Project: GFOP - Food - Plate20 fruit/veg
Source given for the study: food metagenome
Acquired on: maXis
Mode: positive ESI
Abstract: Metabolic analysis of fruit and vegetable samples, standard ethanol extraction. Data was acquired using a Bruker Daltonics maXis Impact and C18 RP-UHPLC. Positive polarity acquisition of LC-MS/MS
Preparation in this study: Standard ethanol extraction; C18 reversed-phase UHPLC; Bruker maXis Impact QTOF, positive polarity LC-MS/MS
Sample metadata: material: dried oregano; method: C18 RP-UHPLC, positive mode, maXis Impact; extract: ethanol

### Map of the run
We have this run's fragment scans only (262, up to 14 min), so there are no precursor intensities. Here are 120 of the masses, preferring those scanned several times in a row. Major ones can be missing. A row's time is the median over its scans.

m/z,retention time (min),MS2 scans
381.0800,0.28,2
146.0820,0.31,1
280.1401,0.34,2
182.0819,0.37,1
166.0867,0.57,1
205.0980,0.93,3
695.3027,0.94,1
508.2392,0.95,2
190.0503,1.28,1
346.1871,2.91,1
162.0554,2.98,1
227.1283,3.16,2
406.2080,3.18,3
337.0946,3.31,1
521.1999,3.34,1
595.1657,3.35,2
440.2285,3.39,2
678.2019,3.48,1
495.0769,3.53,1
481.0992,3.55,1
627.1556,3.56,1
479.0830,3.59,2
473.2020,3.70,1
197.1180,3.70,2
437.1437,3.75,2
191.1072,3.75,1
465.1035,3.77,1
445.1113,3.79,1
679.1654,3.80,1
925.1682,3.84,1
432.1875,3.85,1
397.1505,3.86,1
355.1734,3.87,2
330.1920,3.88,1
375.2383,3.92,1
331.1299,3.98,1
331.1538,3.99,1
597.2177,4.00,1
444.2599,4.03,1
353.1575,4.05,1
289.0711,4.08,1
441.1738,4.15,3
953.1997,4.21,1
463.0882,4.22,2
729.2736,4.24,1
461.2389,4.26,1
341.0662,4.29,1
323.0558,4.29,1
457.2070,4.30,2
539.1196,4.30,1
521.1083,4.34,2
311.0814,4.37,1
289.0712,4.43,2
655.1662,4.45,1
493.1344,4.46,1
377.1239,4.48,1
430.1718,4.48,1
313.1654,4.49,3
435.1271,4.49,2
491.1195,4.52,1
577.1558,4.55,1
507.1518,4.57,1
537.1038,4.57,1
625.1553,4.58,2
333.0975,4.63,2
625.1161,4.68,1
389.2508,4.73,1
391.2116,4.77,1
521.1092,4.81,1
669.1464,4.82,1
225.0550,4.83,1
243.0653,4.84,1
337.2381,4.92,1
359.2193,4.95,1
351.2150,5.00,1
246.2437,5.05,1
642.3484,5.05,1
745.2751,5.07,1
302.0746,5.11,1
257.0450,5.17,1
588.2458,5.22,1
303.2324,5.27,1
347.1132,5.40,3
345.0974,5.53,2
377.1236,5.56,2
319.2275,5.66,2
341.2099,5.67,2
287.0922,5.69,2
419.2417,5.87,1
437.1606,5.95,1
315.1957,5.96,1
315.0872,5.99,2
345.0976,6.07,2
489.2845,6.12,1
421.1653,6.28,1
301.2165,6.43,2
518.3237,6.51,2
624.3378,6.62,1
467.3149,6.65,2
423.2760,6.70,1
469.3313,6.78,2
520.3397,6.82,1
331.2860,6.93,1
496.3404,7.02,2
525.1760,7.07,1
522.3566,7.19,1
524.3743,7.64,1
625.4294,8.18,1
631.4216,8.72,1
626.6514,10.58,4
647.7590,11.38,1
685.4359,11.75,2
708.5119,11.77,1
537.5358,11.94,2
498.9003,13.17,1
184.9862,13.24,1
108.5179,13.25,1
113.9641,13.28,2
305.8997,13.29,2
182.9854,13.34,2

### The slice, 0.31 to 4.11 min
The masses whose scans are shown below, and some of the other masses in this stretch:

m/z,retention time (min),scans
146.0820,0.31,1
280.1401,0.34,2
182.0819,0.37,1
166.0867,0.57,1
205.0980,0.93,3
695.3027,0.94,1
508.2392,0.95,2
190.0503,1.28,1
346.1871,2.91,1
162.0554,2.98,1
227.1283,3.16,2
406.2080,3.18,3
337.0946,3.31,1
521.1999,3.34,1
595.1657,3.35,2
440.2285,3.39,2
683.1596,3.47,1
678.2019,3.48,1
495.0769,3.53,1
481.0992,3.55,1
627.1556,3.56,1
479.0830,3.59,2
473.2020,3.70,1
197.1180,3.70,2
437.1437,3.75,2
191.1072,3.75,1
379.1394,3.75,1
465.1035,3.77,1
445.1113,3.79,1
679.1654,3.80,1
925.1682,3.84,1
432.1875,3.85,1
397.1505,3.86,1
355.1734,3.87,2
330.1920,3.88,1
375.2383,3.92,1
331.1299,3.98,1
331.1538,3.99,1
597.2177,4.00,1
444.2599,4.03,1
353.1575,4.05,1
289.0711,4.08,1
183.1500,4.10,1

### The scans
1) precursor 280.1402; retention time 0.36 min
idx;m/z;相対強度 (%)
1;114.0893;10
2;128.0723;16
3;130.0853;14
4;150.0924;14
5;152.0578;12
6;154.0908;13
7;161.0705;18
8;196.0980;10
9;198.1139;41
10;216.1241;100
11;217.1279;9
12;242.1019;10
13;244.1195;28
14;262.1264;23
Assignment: Mass differences fit 2 H2O to 244.1195, CH2O2 + H2O to 216.1241. Tentative formulas, best first: C11H22NO7+, score 0.86. If right, neutral C11H21NO7, [M+H]+. If C11H22NO7+: peaks explained: 244.1195 C11H18NO5+, 216.1241 C10H18NO4+, 198.1139 C10H16NO3+, 196.0980 C10H14NO3+, 150.0924 C9H12NO+. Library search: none.

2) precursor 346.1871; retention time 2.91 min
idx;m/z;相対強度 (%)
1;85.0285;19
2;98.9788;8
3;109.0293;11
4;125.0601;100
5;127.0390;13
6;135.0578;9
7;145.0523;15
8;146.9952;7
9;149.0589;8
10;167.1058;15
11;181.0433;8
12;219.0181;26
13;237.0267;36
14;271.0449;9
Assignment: C16H28NO7+; most likely C16H24O7 as [M+NH4]+. No structure assigned.
Peaks: 85.0285 = C4H5O2+; 109.0293 = C6H5O2+; 125.0601 = C7H9O2+; 127.0390 = C6H7O3+

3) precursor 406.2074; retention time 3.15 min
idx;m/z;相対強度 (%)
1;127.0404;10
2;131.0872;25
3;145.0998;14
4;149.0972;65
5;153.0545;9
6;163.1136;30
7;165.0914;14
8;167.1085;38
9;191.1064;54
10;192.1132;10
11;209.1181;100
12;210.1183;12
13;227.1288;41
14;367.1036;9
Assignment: Likely 12:4+3O fatty acyl hexoside, O=C(O)CC1CCC(=O)C1CC=CCCOC1OC(CO)C(O)C(O)C1O or a close isomer (C18H28O9, [M+NH4]+). Likely class: Fatty Acyls.
Peaks: 127.0404 = C6H7O3+; 149.0972 = C10H13O+; 153.0545 = C8H9O3+; 165.0914 = C10H13O2+; 191.1064 = C12H15O2+; 209.1181 = C12H17O3+; 227.1288 = C12H19O4+
Possible structures for C18H28O9 [M+NH4]+ (probability): 11% 12:4+3O fatty acyl hexoside, O=C(O)CC1CCC(=O)C1CC=CCCOC1OC(CO)C(O)C(O)C1O; 6% CC=CC(CC1C(=O)CCC1CC(=O)O)OC1OC(CO)C(O)C(O)C1O; 4% beta-Glucopyranosyl-11-hydroxyjasmonic acid, CC(C=CCC1C(=O)CCC1CC(=O)O)OC1OC(CO)C(O)C(O)C1O; 3% O=C(O)CC1CCC(=O)C1CC=CCCOC1C(CO)OC(O)C(O)C1O; 76% not listed

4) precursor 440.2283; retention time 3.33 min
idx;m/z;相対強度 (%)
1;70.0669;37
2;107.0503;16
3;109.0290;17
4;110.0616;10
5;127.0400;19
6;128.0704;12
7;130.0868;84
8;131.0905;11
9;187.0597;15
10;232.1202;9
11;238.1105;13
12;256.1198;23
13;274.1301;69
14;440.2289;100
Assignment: Small ions: 130.0868 C6H12NO2+, 127.0400 C6H7O3+, 109.0290 C6H5O2+, 107.0503 C7H7O+. No formula scored well. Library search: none.

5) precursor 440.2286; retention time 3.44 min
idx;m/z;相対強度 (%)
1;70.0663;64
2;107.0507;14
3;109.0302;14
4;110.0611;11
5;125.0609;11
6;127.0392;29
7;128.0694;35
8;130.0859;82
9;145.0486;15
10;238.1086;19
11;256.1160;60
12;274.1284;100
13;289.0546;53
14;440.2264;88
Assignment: Small ions: 125.0609 C7H9O2+, 110.0611 C6H8NO+. No formula scored well. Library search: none.

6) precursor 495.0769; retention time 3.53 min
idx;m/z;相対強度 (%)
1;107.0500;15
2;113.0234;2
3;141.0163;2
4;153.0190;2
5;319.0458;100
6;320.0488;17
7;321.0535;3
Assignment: Tentatively Myricetin 3-glucuronide, O=C(O)C1OC(Oc2c(-c3cc(O)c(O)c(O)c3)oc3cc(O)cc(O)c3c2=O)C(O)C(O)C1O or a related isomer (C21H18O14, [M+H]+). Likely class: Flavonoids.
Peaks: 107.0500 = C7H7O+; 319.0458 = C15H11O8+
Possible structures for C21H18O14 [M+H]+ (probability): 13% Myricetin 3-glucuronide, O=C(O)C1OC(Oc2c(-c3cc(O)c(O)c(O)c3)oc3cc(O)cc(O)c3c2=O)C(O)C(O)C1O; 87% not listed

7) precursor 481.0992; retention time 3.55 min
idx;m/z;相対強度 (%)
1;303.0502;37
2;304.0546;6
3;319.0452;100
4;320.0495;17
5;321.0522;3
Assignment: C21H21O13+; most likely C21H20O13 as [M+H]+. No structure assigned. Likely class: Flavonoids.
Peaks: 303.0502 = C15H11O7+; 319.0452 = C15H11O8+

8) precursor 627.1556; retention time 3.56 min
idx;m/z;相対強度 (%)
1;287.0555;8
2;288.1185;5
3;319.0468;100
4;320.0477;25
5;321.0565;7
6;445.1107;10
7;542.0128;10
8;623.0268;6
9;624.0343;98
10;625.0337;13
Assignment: Composition C27H31O17+; not identified further.

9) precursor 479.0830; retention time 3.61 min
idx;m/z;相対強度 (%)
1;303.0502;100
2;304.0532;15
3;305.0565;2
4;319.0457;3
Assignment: Tentatively Quercetin-3-O-glucuronide, O=C(O)C1OC(Oc2c(-c3ccc(O)c(O)c3)oc3cc(O)cc(O)c3c2=O)C(O)C(O)C1O or a related isomer (C21H18O13, [M+H]+). Likely class: Flavonoids.
Peaks: 303.0502 = C15H11O7+
Possible structures for C21H18O13 [M+H]+ (probability): 10% Quercetin-3-O-glucuronide, O=C(O)C1OC(Oc2c(-c3ccc(O)c(O)c3)oc3cc(O)cc(O)c3c2=O)C(O)C(O)C1O; 4% Quercetin 7-glucuronide, O=C(O)C1OC(Oc2cc(O)c3c(=O)c(O)c(-c4ccc(O)c(O)c4)oc3c2)C(O)C(O)C1O; 86% not listed

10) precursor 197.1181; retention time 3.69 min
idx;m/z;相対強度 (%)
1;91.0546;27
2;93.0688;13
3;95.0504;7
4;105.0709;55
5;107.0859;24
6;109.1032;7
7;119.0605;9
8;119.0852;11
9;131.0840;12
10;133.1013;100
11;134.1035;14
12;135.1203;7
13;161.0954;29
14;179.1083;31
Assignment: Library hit: Loliolide; C11H16O3; [M+H]+; CC1(C)CC(O)CC2(C)OC(=O)C=C12. (Benzofurans).
Peaks: 91.0546 = C7H7+; 95.0504 = C6H7O+; 105.0709 = C8H9+ (C3H8O3 lost); 107.0859 = C8H11+ (C3H6O3 lost); 119.0852 = C9H11+ (C2H6O3 lost); 133.1013 = C10H13+ (CH2O2 + H2O lost)

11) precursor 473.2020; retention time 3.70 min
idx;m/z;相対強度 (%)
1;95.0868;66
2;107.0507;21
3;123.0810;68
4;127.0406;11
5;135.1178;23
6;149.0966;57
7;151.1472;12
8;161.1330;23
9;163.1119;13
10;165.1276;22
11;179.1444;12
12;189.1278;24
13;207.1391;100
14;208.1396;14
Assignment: C22H33O11+; most likely C22H32O11 as [M+H]+. No structure assigned.
Peaks: 95.0868 = C7H11+; 123.0810 = C8H11O+; 135.1178 = C10H15+; 149.0966 = C10H13O+; 161.1330 = C12H17+; 163.1119 = C11H15O+; 165.1276 = C11H17O+; 179.1444 = C12H19O+; 189.1278 = C13H17O+; 207.1391 = C13H19O2+

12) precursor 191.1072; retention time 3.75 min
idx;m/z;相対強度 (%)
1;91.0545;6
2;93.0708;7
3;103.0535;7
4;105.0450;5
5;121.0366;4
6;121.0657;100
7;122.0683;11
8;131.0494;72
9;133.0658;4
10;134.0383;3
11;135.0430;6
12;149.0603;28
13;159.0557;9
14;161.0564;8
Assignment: Composition C12H15O2+; not identified further.
Peaks: 91.0545 = C7H7+; 93.0708 = C7H9+ (C5H6O2 lost); 121.0657 = C8H9O+ (C4H6O lost); 131.0494 = C9H7O+ (C3H8O lost); 133.0658 = C9H9O+ (C3H6O lost); 149.0603 = C9H9O2+ (C3H6 lost)

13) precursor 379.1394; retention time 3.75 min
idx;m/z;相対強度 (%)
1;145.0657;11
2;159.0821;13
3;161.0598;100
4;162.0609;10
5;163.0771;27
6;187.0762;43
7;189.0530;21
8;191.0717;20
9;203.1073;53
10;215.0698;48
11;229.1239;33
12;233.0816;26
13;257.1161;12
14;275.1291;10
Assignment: C19H23O8+; most likely C19H22O8 as [M+H]+. No structure assigned.
Peaks: 145.0657 = C10H9O+; 161.0598 = C10H9O2+; 187.0762 = C12H11O2+; 191.0717 = C11H11O3+; 203.1073 = C13H15O2+; 215.0698 = C13H11O3+; 229.1239 = C15H17O2+; 233.0816 = C13H13O4+; 275.1291 = C16H19O4+

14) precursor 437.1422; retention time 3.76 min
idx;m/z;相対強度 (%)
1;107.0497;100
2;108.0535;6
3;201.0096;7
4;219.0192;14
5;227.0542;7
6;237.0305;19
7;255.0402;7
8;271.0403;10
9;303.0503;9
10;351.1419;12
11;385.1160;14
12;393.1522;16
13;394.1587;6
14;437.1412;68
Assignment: Mass differences fit CO2 to 393.1522, C3H2O3 to 351.1419. Small ions: 107.0497 C7H7O+. No formula scored well. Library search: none.

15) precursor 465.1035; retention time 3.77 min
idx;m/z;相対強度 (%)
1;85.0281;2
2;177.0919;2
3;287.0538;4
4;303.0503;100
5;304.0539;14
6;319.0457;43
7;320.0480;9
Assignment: Composition C21H21O12+; not identified further.
Peaks: 303.0503 = C15H11O7+; 319.0457 = C15H11O8+

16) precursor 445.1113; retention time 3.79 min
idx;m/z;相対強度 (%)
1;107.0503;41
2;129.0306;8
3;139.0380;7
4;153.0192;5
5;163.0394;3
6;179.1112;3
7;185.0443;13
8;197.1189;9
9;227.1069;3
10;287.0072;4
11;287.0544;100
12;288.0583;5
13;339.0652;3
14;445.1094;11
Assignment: C20H22NaO10+; most likely C20H22O10 as [M+Na]+. No structure assigned.
Peaks: 107.0503 = C7H7O+; 129.0306 = C7H6NaO+; 139.0380 = C5H8NaO3+; 153.0192 = C7H5O4+; 185.0443 = C8H9O5+; 197.1189 = C11H17O3+; 445.1094 = C20H22NaO10+ precursor
Possible structures for C20H22O10 [M+Na]+ (probability): 45% Amburoside A, O=C(OCc1ccc(OC2OC(CO)C(O)C(O)C2O)cc1)c1ccc(O)c(O)c1; 55% not listed

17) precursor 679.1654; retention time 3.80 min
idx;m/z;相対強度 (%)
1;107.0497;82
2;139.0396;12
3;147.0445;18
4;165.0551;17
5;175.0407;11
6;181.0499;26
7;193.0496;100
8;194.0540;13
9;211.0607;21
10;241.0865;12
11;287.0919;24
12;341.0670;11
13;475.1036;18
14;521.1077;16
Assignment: Small ions: 139.0396 C7H7O3+, 107.0497 C7H7O+. No formula scored well. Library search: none.

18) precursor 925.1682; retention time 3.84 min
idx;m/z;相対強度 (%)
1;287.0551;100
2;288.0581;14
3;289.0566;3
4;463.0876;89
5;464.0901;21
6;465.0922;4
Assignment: Composition C42H37O24+; not identified further. Likely class: Flavonoids.
Peaks: 287.0551 = C15H11O6+; 463.0876 = C21H19O12+

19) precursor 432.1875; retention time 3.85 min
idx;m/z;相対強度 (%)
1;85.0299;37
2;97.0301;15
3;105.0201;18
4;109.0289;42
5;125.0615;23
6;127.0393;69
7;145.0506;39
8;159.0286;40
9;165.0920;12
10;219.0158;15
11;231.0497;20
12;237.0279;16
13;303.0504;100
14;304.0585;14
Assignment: Composition C19H30NO10+; not identified further.
Peaks: 109.0289 = C6H5O2+; 127.0393 = C6H7O3+; 145.0506 = C6H9O4+; 159.0286 = C6H7O5+; 165.0920 = C10H13O2+; 231.0497 = C9H11O7+; 237.0279 = C10H7NO6+•

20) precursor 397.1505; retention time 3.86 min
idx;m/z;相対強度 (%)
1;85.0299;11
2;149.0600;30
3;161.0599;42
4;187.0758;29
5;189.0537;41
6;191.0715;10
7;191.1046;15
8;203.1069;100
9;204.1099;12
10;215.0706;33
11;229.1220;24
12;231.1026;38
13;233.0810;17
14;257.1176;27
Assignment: Tentative composition C19H25O9+.
Peaks: 149.0600 = C9H9O2+; 161.0599 = C10H9O2+; 187.0758 = C12H11O2+; 191.0715 = C11H11O3+; 203.1069 = C13H15O2+; 215.0706 = C13H11O3+; 229.1220 = C15H17O2+; 231.1026 = C14H15O3+; 233.0810 = C13H13O4+; 257.1176 = C16H17O3+

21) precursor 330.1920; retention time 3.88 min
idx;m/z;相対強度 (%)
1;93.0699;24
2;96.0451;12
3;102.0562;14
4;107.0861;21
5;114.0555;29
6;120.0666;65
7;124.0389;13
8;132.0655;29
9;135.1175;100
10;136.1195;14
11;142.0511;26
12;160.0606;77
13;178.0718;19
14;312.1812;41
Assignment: Composition C16H28NO6+; not identified further.
Peaks: 93.0699 = C7H9+; 96.0451 = C5H6NO+; 102.0562 = C4H8NO2+; 107.0861 = C8H11+; 114.0555 = C5H8NO2+; 120.0666 = C4H10NO3+; 124.0389 = C6H6NO2+; 132.0655 = C5H10NO3+; 135.1175 = C10H15+; 142.0511 = C6H8NO3+; 160.0606 = C6H10NO4+; 178.0718 = C6H12NO5+; 312.1812 = C16H26NO5+ (H2O lost)
Possible structures for C16H27NO6 [M+H]+ (probability): 13% C=CCCCCCCCC(=O)N(C(=O)CO)C(C(=O)O)C(C)O (in silico); 4% C=CCCCCCCCC(=O)N(C(=O)CO)C(CCO)C(=O)O (in silico); 83% not listed

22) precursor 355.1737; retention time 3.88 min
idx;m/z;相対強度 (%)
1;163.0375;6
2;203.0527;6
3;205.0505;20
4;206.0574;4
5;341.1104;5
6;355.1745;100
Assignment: No formula scored well. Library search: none.

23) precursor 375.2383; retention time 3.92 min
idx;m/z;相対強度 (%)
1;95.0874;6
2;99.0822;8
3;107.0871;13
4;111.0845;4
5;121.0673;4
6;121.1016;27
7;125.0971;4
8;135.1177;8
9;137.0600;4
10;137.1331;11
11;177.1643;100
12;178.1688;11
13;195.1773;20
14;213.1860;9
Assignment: Tentatively Tsangane L 3-glucoside, CC1=C(CCC(C)O)C(C)(C)CC(OC2OC(CO)C(O)C(O)C2O)C1 or a related isomer (C19H34O7, [M+H]+). Likely class: Prenol lipids.
Peaks: 121.1016 = C9H13+; 125.0971 = C8H13O+; 135.1177 = C10H15+; 137.1331 = C10H17+; 177.1643 = C13H21+; 213.1860 = C13H25O2+
Possible structures for C19H34O7 [M+H]+ (probability): 34% Tsangane L 3-glucoside, CC1=C(CCC(C)O)C(C)(C)CC(OC2OC(CO)C(O)C(O)C2O)C1; 12% CC1=C(CCC(C)OC2OC(CO)C(O)C(O)C2O)C(C)(C)CC(O)C1; 54% not listed

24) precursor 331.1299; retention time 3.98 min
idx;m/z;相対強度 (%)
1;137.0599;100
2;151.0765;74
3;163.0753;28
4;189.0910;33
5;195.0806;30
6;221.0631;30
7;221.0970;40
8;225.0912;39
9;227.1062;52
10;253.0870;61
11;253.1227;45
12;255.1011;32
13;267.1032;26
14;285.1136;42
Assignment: Tentative formulas, best first: C17H19N2O5+, score 0.84. If right, neutral C17H18N2O5, [M+H]+. If C17H19N2O5+: assigned ions: 255.1011 C16H15O3+, 253.0870 C16H13O3+, 227.1062 C15H15O2+, 225.0912 C15H13O2+, 221.0970 C16H13O+, 195.0806 C14H11O+, 189.0910 C12H13O2+, 163.0753 C10H11O2+, 151.0765 C9H11O2+, 137.0599 C8H9O2+. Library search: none.

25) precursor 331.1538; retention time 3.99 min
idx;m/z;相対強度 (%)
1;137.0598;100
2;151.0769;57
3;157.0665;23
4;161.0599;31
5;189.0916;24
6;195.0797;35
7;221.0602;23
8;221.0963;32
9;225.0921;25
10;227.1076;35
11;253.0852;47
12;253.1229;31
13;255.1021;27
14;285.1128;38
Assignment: C19H23O5+; most likely C19H22O5 as [M+H]+. No structure assigned.
Peaks: 137.0598 = C8H9O2+; 161.0599 = C10H9O2+; 189.0916 = C12H13O2+; 221.0963 = C16H13O+; 225.0921 = C15H13O2+; 227.1076 = C15H15O2+; 253.1229 = C17H17O2+ (C2H6O3 lost); 255.1021 = C16H15O3+ (C3H8O2 lost); 285.1128 = C17H17O4+ (C2H6O lost)

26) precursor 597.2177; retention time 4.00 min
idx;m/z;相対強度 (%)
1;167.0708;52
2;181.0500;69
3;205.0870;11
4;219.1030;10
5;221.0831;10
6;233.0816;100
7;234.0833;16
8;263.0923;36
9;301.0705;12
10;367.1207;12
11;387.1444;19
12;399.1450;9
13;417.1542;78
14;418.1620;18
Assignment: Tentatively COc1cc(C(=O)C2COC(c3cc(OC)c(OC4OC(CO)C(O)C(O)C4O)c(OC)c3)C2CO)cc(OC)c1O or a related isomer (C28H36O14, [M+H]+). Likely class: Lignan glycosides.
Peaks: 167.0708 = C9H11O3+; 181.0500 = C9H9O4+; 205.0870 = C12H13O3+; 219.1030 = C13H15O3+; 233.0816 = C13H13O4+; 263.0923 = C14H15O5+; 301.0705 = C16H13O6+; 387.1444 = C21H23O7+; 399.1450 = C22H23O7+; 417.1542 = C22H25O8+; 418.1620 = C22H26O8+•

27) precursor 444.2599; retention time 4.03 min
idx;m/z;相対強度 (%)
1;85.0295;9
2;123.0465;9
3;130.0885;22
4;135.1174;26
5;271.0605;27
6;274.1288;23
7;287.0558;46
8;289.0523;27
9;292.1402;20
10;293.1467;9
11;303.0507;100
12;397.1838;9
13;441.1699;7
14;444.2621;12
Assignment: Small ions: 135.1174 C10H15+, 85.0295 C4H5O2+. No formula scored well. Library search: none.

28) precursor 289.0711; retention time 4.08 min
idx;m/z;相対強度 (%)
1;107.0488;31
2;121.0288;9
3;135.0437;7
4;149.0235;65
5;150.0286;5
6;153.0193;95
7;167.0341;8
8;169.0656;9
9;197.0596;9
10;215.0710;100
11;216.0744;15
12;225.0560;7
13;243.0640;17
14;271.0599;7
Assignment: Neutral formula C15H12O6 ([M+H]+); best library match Dihydrokaempferol, SMILES O=C1c2c(O)cc(O)cc2OC(c2ccc(O)cc2)C1O. Compound class: Flavonoids.
Peaks: 107.0488 = C7H7O+; 121.0288 = C7H5O2+; 135.0437 = C8H7O2+; 149.0235 = C8H5O3+; 153.0193 = C7H5O4+; 167.0341 = C8H7O4+; 169.0656 = C12H9O+; 197.0596 = C13H9O2+ (C2H4O4 lost); 215.0710 = C13H11O3+ (C2H2O3 lost); 225.0560 = C14H9O3+ (CH2O2 + H2O lost); 271.0599 = C15H11O5+ (H2O lost)

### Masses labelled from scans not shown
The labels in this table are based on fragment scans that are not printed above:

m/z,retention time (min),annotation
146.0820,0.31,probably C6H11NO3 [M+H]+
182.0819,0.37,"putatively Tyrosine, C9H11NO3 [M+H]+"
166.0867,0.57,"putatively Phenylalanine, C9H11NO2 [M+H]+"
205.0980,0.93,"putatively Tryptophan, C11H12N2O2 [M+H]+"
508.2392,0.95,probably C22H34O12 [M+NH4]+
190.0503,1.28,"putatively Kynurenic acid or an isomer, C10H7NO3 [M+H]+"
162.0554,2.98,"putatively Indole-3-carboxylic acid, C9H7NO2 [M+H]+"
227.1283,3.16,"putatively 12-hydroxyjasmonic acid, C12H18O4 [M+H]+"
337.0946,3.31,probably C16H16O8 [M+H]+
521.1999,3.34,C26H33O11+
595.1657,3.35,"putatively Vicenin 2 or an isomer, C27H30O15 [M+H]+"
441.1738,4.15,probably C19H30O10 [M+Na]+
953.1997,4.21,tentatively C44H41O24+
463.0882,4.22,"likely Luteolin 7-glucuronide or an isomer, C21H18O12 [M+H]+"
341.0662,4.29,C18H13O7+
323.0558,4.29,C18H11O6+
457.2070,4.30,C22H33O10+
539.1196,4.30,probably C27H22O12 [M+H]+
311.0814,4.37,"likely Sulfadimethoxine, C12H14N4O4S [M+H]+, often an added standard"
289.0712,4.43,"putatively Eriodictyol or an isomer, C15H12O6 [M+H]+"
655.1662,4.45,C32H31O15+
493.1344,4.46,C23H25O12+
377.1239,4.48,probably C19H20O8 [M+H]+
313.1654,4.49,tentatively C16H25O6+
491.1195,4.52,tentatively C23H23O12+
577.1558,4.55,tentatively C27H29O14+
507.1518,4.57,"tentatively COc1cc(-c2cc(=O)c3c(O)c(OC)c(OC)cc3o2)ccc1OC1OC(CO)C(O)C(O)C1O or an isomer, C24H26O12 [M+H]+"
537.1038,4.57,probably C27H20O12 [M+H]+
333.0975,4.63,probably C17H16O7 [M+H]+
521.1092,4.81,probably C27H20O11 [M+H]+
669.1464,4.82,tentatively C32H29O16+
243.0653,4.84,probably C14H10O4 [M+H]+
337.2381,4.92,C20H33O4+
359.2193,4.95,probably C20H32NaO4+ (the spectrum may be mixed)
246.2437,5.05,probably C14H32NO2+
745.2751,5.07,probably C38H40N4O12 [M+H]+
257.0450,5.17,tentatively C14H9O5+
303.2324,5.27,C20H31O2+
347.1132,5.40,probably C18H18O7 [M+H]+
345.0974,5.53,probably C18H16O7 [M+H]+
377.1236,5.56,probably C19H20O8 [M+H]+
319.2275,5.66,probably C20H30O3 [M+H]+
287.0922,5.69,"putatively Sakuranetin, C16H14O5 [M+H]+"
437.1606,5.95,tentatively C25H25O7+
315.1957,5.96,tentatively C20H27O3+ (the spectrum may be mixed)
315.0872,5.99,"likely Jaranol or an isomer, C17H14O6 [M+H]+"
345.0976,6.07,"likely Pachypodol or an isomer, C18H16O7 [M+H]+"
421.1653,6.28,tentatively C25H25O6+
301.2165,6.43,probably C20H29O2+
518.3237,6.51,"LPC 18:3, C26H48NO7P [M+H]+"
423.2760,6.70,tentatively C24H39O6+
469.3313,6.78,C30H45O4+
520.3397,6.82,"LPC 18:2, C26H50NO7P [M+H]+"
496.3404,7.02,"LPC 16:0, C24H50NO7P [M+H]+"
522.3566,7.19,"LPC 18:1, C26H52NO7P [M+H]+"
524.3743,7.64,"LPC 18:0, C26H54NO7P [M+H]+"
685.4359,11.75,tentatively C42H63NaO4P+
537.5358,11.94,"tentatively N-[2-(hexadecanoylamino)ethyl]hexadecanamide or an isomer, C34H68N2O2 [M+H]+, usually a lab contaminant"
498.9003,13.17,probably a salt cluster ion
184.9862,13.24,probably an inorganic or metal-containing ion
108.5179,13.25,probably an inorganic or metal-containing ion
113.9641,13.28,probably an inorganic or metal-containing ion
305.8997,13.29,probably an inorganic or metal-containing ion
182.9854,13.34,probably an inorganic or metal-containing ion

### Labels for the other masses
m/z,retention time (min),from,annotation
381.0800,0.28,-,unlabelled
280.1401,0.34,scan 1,unlabelled
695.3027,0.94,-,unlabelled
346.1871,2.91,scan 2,probably C16H24O7 [M+NH4]+
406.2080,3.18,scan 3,"likely 12:4+3O fatty acyl hexoside or an isomer, C18H28O9 [M+NH4]+"
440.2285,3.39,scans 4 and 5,unlabelled
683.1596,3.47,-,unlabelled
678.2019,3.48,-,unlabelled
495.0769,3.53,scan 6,"tentatively Myricetin 3-glucuronide or an isomer, C21H18O14 [M+H]+"
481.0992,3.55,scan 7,probably C21H20O13 [M+H]+
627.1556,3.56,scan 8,probably C27H31O17+
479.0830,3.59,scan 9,"tentatively Quercetin-3-O-glucuronide or an isomer, C21H18O13 [M+H]+"
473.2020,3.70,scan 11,probably C22H32O11 [M+H]+
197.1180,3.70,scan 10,"putatively Loliolide, C11H16O3 [M+H]+"
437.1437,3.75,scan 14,unlabelled
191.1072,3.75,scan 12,C12H15O2+
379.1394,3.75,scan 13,probably C19H22O8 [M+H]+
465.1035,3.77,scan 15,C21H21O12+
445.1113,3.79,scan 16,probably C20H22O10 [M+Na]+
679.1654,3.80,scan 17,unlabelled
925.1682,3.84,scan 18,C42H37O24+
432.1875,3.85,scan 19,C19H30NO10+
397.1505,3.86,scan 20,tentatively C19H25O9+
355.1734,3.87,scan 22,unlabelled
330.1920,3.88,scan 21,C16H28NO6+
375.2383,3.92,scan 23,"tentatively Tsangane L 3-glucoside or an isomer, C19H34O7 [M+H]+"
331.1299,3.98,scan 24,unlabelled
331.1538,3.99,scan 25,probably C19H22O5 [M+H]+
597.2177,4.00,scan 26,"tentatively COc1cc(C(=O)C2COC(c3cc(OC)c(OC4OC(CO)C(O)C(O)C4O)c(OC)c3)C2CO)cc(OC)c1O or an isomer, C28H36O14 [M+H]+"
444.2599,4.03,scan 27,unlabelled
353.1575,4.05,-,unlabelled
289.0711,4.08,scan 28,"putatively Dihydrokaempferol, C15H12O6 [M+H]+"
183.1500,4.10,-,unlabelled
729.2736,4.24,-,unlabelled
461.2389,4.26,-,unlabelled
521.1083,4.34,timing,probably [M+H-H2O]+ of the molecule that gives 539.1196 (C27H22O12)
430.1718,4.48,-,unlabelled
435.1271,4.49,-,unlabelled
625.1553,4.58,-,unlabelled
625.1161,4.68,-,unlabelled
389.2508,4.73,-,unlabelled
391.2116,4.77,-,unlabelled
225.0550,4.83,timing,probably [M+H-H2O]+ of the molecule that gives 243.0653 (C14H10O4)
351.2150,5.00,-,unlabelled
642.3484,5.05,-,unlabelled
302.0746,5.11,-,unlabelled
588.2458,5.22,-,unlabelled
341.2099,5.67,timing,probably [M+Na]+ of the molecule that gives 319.2275 (C20H30O3)
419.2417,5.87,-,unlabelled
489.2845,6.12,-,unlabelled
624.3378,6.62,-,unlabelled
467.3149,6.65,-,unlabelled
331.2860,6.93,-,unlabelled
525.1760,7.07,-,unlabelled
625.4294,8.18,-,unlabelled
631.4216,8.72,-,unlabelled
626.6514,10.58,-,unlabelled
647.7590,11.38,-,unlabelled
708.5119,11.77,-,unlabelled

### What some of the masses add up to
- At 4.30 min, 2 masses probably come from one molecule, C27H22O12: 539.1196 [M+H]+ and 521.1083 [M+H-H2O]+.
- At 4.84 min, 2 masses probably come from one molecule, C14H10O4: 243.0653 [M+H]+ and 225.0550 [M+H-H2O]+.
- At 5.66 min, 2 masses probably come from one molecule, C20H30O3: 319.2275 [M+H]+ and 341.2099 [M+Na]+.